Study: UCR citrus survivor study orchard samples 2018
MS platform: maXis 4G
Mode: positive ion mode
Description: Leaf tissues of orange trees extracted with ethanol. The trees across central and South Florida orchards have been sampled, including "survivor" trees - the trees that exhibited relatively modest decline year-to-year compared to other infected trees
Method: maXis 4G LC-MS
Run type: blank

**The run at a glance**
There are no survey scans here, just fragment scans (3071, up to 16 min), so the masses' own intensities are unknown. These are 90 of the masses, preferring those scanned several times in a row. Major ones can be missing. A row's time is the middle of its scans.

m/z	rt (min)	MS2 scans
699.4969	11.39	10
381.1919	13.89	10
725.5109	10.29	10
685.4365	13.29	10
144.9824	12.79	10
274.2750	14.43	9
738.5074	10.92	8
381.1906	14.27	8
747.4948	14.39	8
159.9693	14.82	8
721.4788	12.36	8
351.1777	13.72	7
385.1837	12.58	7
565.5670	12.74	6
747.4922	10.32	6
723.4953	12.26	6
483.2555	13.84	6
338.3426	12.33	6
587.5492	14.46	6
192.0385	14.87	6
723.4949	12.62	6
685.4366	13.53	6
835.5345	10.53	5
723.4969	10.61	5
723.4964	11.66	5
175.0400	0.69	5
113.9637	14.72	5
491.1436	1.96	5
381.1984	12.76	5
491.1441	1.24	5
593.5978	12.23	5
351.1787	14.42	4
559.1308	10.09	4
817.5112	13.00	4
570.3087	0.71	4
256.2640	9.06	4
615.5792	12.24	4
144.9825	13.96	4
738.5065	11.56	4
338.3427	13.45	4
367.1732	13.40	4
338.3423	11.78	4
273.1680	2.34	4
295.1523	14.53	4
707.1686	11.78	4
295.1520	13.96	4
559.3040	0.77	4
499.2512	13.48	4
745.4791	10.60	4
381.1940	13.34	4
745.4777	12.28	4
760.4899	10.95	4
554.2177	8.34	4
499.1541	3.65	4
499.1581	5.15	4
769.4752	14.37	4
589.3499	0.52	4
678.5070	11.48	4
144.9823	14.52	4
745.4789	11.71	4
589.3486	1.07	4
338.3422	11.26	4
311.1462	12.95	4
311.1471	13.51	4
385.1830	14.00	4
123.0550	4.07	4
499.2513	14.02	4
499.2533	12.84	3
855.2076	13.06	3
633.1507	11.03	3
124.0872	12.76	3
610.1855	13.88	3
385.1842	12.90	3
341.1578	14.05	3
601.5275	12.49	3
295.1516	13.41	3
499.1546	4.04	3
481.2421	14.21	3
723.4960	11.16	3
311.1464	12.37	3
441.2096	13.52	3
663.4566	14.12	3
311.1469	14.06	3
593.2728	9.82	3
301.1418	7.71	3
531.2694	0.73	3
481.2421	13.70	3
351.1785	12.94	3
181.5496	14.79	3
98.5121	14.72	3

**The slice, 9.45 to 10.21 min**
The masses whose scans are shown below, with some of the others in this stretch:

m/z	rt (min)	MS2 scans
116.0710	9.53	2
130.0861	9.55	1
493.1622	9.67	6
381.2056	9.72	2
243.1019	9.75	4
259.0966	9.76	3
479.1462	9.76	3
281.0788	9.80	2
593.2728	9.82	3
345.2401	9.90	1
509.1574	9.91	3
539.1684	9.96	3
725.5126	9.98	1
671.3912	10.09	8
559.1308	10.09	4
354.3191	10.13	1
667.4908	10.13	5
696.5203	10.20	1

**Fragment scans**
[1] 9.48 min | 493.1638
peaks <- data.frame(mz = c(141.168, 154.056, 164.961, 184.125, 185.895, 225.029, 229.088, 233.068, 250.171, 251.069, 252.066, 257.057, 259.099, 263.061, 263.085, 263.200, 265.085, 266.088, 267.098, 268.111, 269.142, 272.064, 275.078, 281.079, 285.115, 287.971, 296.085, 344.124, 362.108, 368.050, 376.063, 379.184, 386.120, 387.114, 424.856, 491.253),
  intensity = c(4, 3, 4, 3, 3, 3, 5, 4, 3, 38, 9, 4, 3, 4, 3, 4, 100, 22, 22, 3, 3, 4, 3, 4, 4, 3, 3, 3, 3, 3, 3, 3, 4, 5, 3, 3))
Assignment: C29H26NaO6+; most likely C29H26O6 as [M+Na]+. No structure assigned. (p = 0.77).
Annotated peaks:
267.098 = C15H16NaO3+
281.079 = C15H14NaO4+

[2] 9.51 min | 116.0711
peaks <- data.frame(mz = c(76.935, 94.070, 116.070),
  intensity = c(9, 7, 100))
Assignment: Best ion formula, uncertain: C5H10NO2+. A better scan would help confirm this.

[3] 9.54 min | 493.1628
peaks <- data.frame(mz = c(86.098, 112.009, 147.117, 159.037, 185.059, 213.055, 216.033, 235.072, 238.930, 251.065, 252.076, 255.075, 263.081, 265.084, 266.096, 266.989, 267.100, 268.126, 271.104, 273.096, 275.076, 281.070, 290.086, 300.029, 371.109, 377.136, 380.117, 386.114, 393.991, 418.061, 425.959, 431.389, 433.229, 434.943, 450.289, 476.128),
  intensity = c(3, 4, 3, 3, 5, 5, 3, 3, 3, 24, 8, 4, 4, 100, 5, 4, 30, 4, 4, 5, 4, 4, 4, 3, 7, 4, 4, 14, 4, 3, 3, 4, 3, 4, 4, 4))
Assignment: C29H26NaO6+; most likely C29H26O6 as [M+Na]+. No structure assigned. A better scan would help confirm this. (p = 0.77).
Annotated peaks:
185.059 = C12H9O2+
213.055 = C13H9O3+
265.084 = C15H14NaO3+
267.100 = C15H16NaO3+
377.136 = C21H22NaO5+

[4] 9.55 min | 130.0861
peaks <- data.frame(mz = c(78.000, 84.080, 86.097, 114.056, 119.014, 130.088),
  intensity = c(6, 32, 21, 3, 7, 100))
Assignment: C6H12NO2+; most likely C6H11NO2 as [M+H]+. No structure assigned. (p = 0.78).
Possible structures for C6H11NO2 [M+H]+ (probability):
Pipecolic acid, O=C(O)C1CCCCN1: 0.09
2,2,4-trimethyl-1,3-oxazolidin-5-one, CC1NC(C)(C)OC1=O: 0.03
cycloleucine, NC1(C(=O)O)CCCC1: 0.03
something else: 0.85
Annotated peaks:
84.080 = C5H10N+ loss of CH2O2
86.097 = C5H12N+ loss of CO2
114.056 = C5H8NO2+ loss of CH4
130.088 = C6H12NO2+ (precursor)

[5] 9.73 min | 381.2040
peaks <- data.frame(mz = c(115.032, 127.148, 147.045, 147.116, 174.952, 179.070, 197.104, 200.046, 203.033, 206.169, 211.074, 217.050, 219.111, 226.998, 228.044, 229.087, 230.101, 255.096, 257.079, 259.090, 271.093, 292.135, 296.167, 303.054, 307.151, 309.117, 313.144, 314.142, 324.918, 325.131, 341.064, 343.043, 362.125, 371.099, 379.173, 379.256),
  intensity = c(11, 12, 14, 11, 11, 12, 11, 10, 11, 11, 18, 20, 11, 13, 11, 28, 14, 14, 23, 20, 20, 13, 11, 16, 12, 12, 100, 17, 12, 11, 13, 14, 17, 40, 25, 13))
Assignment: Best ion formula, uncertain: C22H30NaO4+. Much of the strong signal is not assigned to this ion.

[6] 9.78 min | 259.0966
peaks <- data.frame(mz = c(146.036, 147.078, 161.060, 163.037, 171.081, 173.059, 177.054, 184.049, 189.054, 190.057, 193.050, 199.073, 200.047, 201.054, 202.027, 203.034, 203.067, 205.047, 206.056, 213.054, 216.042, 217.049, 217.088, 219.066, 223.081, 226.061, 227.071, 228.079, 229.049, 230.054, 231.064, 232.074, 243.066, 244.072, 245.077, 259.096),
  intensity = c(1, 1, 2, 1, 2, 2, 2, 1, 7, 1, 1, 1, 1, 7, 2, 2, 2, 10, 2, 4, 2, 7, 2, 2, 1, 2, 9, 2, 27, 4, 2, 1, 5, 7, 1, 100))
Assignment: C15H15O4+; most likely C15H14O4 as [M+H]+. No structure assigned. (p = 0.90). Likely class: Coumarins and derivatives.
Possible structures for C15H14O4 [M+H]+ (probability):
Xanthoxyletin, COc1c2c(cc3oc(=O)ccc13)OC(C)(C)C=C2: 0.24
5-Methoxyseselin, COc1cc2c(c3oc(=O)ccc13)C=CC(C)(C)O2: 0.07
something else: 0.69
Annotated peaks:
161.060 = C10H9O2+ loss of C5H6O2
171.081 = C12H11O+ loss of C3H4O3
177.054 = C10H9O3+ loss of C5H6O
201.054 = C12H9O3+ loss of C3H6O
203.034 = C11H7O4+ loss of C4H8
213.054 = C13H9O3+ loss of C2H6O
217.049 = C12H9O4+ loss of C3H6
219.066 = C12H11O4+ loss of C3H4
227.071 = C14H11O3+ loss of CH4O
229.049 = C13H9O4+ loss of C2H6
243.066 = C14H11O4+ loss of CH4
259.096 = C15H15O4+ (precursor)

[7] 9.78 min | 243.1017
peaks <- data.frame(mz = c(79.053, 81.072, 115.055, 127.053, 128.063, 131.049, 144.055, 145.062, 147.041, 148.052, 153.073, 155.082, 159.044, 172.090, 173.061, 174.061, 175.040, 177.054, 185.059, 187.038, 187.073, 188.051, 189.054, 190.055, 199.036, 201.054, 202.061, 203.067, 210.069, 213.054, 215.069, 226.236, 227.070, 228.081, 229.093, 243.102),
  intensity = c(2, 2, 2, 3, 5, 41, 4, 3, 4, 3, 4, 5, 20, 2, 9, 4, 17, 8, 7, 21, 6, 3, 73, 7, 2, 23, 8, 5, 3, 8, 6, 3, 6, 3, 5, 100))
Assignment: Ion formula C15H15O3+; adduct and structure open. A better scan would help confirm this.

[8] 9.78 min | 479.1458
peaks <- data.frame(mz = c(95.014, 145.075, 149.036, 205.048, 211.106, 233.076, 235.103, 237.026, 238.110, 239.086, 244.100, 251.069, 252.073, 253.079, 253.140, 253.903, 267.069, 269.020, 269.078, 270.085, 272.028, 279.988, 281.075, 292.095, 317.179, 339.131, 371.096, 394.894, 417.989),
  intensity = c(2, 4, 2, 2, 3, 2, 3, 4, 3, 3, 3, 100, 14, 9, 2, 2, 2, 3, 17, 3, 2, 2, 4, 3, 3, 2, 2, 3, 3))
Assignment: Ion formula C28H24NaO6+; adduct and structure open. A better scan would help confirm this. (p = 0.95).
Annotated peaks:
269.078 = C14H14NaO4+

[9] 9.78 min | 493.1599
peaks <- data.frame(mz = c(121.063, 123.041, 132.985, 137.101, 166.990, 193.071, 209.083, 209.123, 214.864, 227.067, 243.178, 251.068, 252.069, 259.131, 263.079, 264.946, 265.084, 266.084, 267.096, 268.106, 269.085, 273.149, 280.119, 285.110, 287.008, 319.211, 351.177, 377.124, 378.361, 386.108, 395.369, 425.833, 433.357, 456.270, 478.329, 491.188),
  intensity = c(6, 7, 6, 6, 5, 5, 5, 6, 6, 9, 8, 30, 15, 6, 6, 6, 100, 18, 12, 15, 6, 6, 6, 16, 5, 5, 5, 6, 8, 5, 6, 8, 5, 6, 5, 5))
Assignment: C29H26NaO6+; most likely C29H26O6 as [M+Na]+. No structure assigned. A better scan would help confirm this. (p = 0.70).
Annotated peaks:
121.063 = C6H10NaO+
193.071 = C7H13O6+
227.067 = C12H12NaO3+
251.068 = C14H12NaO3+
265.084 = C15H14NaO3+
268.106 = C15H17NaO3+•
273.149 = C17H21O3+
285.110 = C15H18NaO4+

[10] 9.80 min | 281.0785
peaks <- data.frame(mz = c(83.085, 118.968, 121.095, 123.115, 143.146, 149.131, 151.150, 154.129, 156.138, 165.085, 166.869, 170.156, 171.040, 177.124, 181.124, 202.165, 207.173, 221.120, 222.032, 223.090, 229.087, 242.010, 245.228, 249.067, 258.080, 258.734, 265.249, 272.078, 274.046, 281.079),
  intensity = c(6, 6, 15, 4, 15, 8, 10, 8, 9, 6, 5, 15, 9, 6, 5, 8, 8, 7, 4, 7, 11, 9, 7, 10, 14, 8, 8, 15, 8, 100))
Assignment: Best ion formula, uncertain: C15H14NaO4+. A better scan would help confirm this.

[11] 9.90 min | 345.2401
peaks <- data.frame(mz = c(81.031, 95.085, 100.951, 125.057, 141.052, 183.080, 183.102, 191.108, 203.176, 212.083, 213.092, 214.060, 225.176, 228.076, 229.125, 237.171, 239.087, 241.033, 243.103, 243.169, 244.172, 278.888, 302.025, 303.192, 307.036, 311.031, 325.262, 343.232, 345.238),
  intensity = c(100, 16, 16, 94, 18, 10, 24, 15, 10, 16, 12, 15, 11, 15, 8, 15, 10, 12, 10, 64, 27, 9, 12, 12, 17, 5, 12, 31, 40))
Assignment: Best ion formula, uncertain: C20H34NaO3+.

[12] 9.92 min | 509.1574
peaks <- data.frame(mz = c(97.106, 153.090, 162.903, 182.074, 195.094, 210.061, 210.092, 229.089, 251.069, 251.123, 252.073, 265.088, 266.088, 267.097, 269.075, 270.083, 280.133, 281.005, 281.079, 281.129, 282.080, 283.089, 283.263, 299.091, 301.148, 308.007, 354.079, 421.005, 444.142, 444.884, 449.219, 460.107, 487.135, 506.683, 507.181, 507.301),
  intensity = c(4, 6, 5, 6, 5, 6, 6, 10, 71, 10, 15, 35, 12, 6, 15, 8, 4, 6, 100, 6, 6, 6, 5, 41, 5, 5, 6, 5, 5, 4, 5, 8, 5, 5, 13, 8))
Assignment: Likely metal adduct ion. (p = 0.55)

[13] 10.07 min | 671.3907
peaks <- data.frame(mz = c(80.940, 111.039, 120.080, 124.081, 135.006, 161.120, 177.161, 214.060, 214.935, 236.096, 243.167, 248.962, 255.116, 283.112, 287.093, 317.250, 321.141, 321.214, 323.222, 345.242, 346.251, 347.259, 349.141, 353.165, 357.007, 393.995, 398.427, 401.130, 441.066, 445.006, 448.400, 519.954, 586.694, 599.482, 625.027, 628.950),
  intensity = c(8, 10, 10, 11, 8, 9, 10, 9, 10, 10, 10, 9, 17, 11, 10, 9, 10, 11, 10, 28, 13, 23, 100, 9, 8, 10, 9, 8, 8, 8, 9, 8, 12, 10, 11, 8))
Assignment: [M+H]+ of C38H50N6O5; a weak lead is COc1ncc(C23CCC(CN(C(=O)C4CCC(OC(=O)N5CC(O)C5)CC4)c4cc(-c5cnn(C(C)C)c5)ccn4)(CC2)CC3)cc1C or something close to it. A better scan would help confirm this. (p = 0.51).
Annotated peaks:
120.080 = C8H10N+
177.161 = C8H21N2O2+
283.112 = C21H15O+
321.214 = C13H29N4O5+
347.259 = C22H35O3+
349.141 = C18H17N6O2+
353.165 = C24H21N2O+

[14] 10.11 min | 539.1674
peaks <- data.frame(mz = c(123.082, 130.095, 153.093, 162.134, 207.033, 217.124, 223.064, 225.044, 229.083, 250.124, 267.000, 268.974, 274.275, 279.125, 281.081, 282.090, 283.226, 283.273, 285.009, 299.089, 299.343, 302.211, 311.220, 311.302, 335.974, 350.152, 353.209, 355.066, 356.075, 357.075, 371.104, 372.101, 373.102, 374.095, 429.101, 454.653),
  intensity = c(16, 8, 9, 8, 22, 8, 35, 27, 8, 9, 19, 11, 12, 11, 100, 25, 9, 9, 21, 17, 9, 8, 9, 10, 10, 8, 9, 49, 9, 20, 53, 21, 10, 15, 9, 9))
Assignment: Best ion formula, uncertain: C30H28NaO8+. A better scan would help confirm this.

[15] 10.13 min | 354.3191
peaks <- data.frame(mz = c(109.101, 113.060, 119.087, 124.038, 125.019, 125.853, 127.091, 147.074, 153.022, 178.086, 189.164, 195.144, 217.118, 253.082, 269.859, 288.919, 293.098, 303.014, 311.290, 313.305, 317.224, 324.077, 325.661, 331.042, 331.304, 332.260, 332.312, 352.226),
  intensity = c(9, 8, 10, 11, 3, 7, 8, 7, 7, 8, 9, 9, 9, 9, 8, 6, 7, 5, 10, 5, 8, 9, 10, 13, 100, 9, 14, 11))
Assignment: Small ions: 113.060 C6H9O2+, 109.101 C8H13+.

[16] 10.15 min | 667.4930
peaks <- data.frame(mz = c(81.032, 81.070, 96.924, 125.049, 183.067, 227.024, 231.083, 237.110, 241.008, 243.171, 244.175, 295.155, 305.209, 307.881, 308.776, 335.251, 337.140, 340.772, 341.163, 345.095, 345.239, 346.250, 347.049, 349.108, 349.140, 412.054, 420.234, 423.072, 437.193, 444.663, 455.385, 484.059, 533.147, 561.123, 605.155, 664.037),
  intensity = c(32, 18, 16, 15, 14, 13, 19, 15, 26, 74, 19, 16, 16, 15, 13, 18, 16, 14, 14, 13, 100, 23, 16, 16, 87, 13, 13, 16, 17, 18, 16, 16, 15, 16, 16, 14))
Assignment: Small ions: 81.070 C6H9+.

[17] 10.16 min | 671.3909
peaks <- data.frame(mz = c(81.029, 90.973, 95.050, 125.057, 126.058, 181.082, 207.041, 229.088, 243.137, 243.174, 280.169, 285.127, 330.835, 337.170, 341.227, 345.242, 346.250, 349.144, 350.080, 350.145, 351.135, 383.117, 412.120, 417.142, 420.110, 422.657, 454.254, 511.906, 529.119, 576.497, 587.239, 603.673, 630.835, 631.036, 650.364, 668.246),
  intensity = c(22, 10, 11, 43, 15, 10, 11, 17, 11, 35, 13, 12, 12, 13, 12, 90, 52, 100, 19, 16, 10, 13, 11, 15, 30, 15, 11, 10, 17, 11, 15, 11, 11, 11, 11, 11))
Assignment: Best ion formula, uncertain: C38H51N6O5+. (p = 0.62).
Annotated peaks:
95.050 = C6H7O+
181.082 = C5H13N2O5+
229.088 = C17H11N+•
243.174 = C17H23O+
280.169 = C19H22NO+
285.127 = C21H17O+
337.170 = C24H21N2+
341.227 = C26H29+
346.250 = C20H32N3O2+
383.117 = C24H17NO4+•
412.120 = C25H18NO5+
417.142 = C22H19N5O4+•

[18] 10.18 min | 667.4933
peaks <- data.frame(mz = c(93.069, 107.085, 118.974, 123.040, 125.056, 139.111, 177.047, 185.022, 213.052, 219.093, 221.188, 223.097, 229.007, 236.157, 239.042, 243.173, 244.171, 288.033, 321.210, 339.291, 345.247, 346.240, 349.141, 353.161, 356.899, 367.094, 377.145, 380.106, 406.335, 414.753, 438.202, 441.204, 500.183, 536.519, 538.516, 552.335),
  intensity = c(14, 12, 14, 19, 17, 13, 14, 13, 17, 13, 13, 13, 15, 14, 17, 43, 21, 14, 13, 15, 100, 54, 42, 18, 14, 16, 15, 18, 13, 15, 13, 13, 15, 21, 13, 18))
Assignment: Small ions: 107.085 C8H11+, 93.069 C7H9+.

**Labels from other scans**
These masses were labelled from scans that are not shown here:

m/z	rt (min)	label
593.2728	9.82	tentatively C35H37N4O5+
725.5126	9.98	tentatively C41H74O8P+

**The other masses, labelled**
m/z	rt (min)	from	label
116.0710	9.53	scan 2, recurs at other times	tentatively C5H10NO2+ (perhaps background, or a peak's tail)
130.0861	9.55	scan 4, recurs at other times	probably C6H11NO2 [M+H]+ (perhaps background, or a peak's tail)
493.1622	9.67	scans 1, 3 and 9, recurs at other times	probably C29H26O6 [M+Na]+ (perhaps background, or a peak's tail)
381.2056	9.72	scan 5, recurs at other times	tentatively C22H30NaO4+ (the spectrum may be mixed) (perhaps background, or a peak's tail)
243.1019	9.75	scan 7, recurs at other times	probably C15H15O3+ (perhaps background, or a peak's tail)
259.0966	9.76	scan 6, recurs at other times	probably C15H14O4 [M+H]+ (perhaps background, or a peak's tail)
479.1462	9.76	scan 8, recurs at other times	probably C28H24NaO6+ (perhaps background, or a peak's tail)
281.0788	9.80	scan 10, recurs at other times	tentatively C15H14NaO4+ (perhaps background, or a peak's tail)
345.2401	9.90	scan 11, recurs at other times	tentatively C20H34NaO3+ (perhaps background, or a peak's tail)
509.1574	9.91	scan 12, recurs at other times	probably a metal adduct ion (perhaps background, or a peak's tail)
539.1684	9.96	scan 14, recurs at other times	tentatively C30H28NaO8+ (perhaps background, or a peak's tail)
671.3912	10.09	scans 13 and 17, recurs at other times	tentatively COc1ncc(C23CCC(CN(C(=O)C4CCC(OC(=O)N5CC(O)C5)CC4)c4cc(-c5cnn(C(C)C)c5)ccn4)(CC2)CC3)cc1C or an isomer, C38H50N6O5 [M+H]+ (perhaps background, or a peak's tail)
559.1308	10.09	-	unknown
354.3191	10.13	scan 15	unknown
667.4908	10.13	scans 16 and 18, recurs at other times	unknown (perhaps background, or a peak's tail)
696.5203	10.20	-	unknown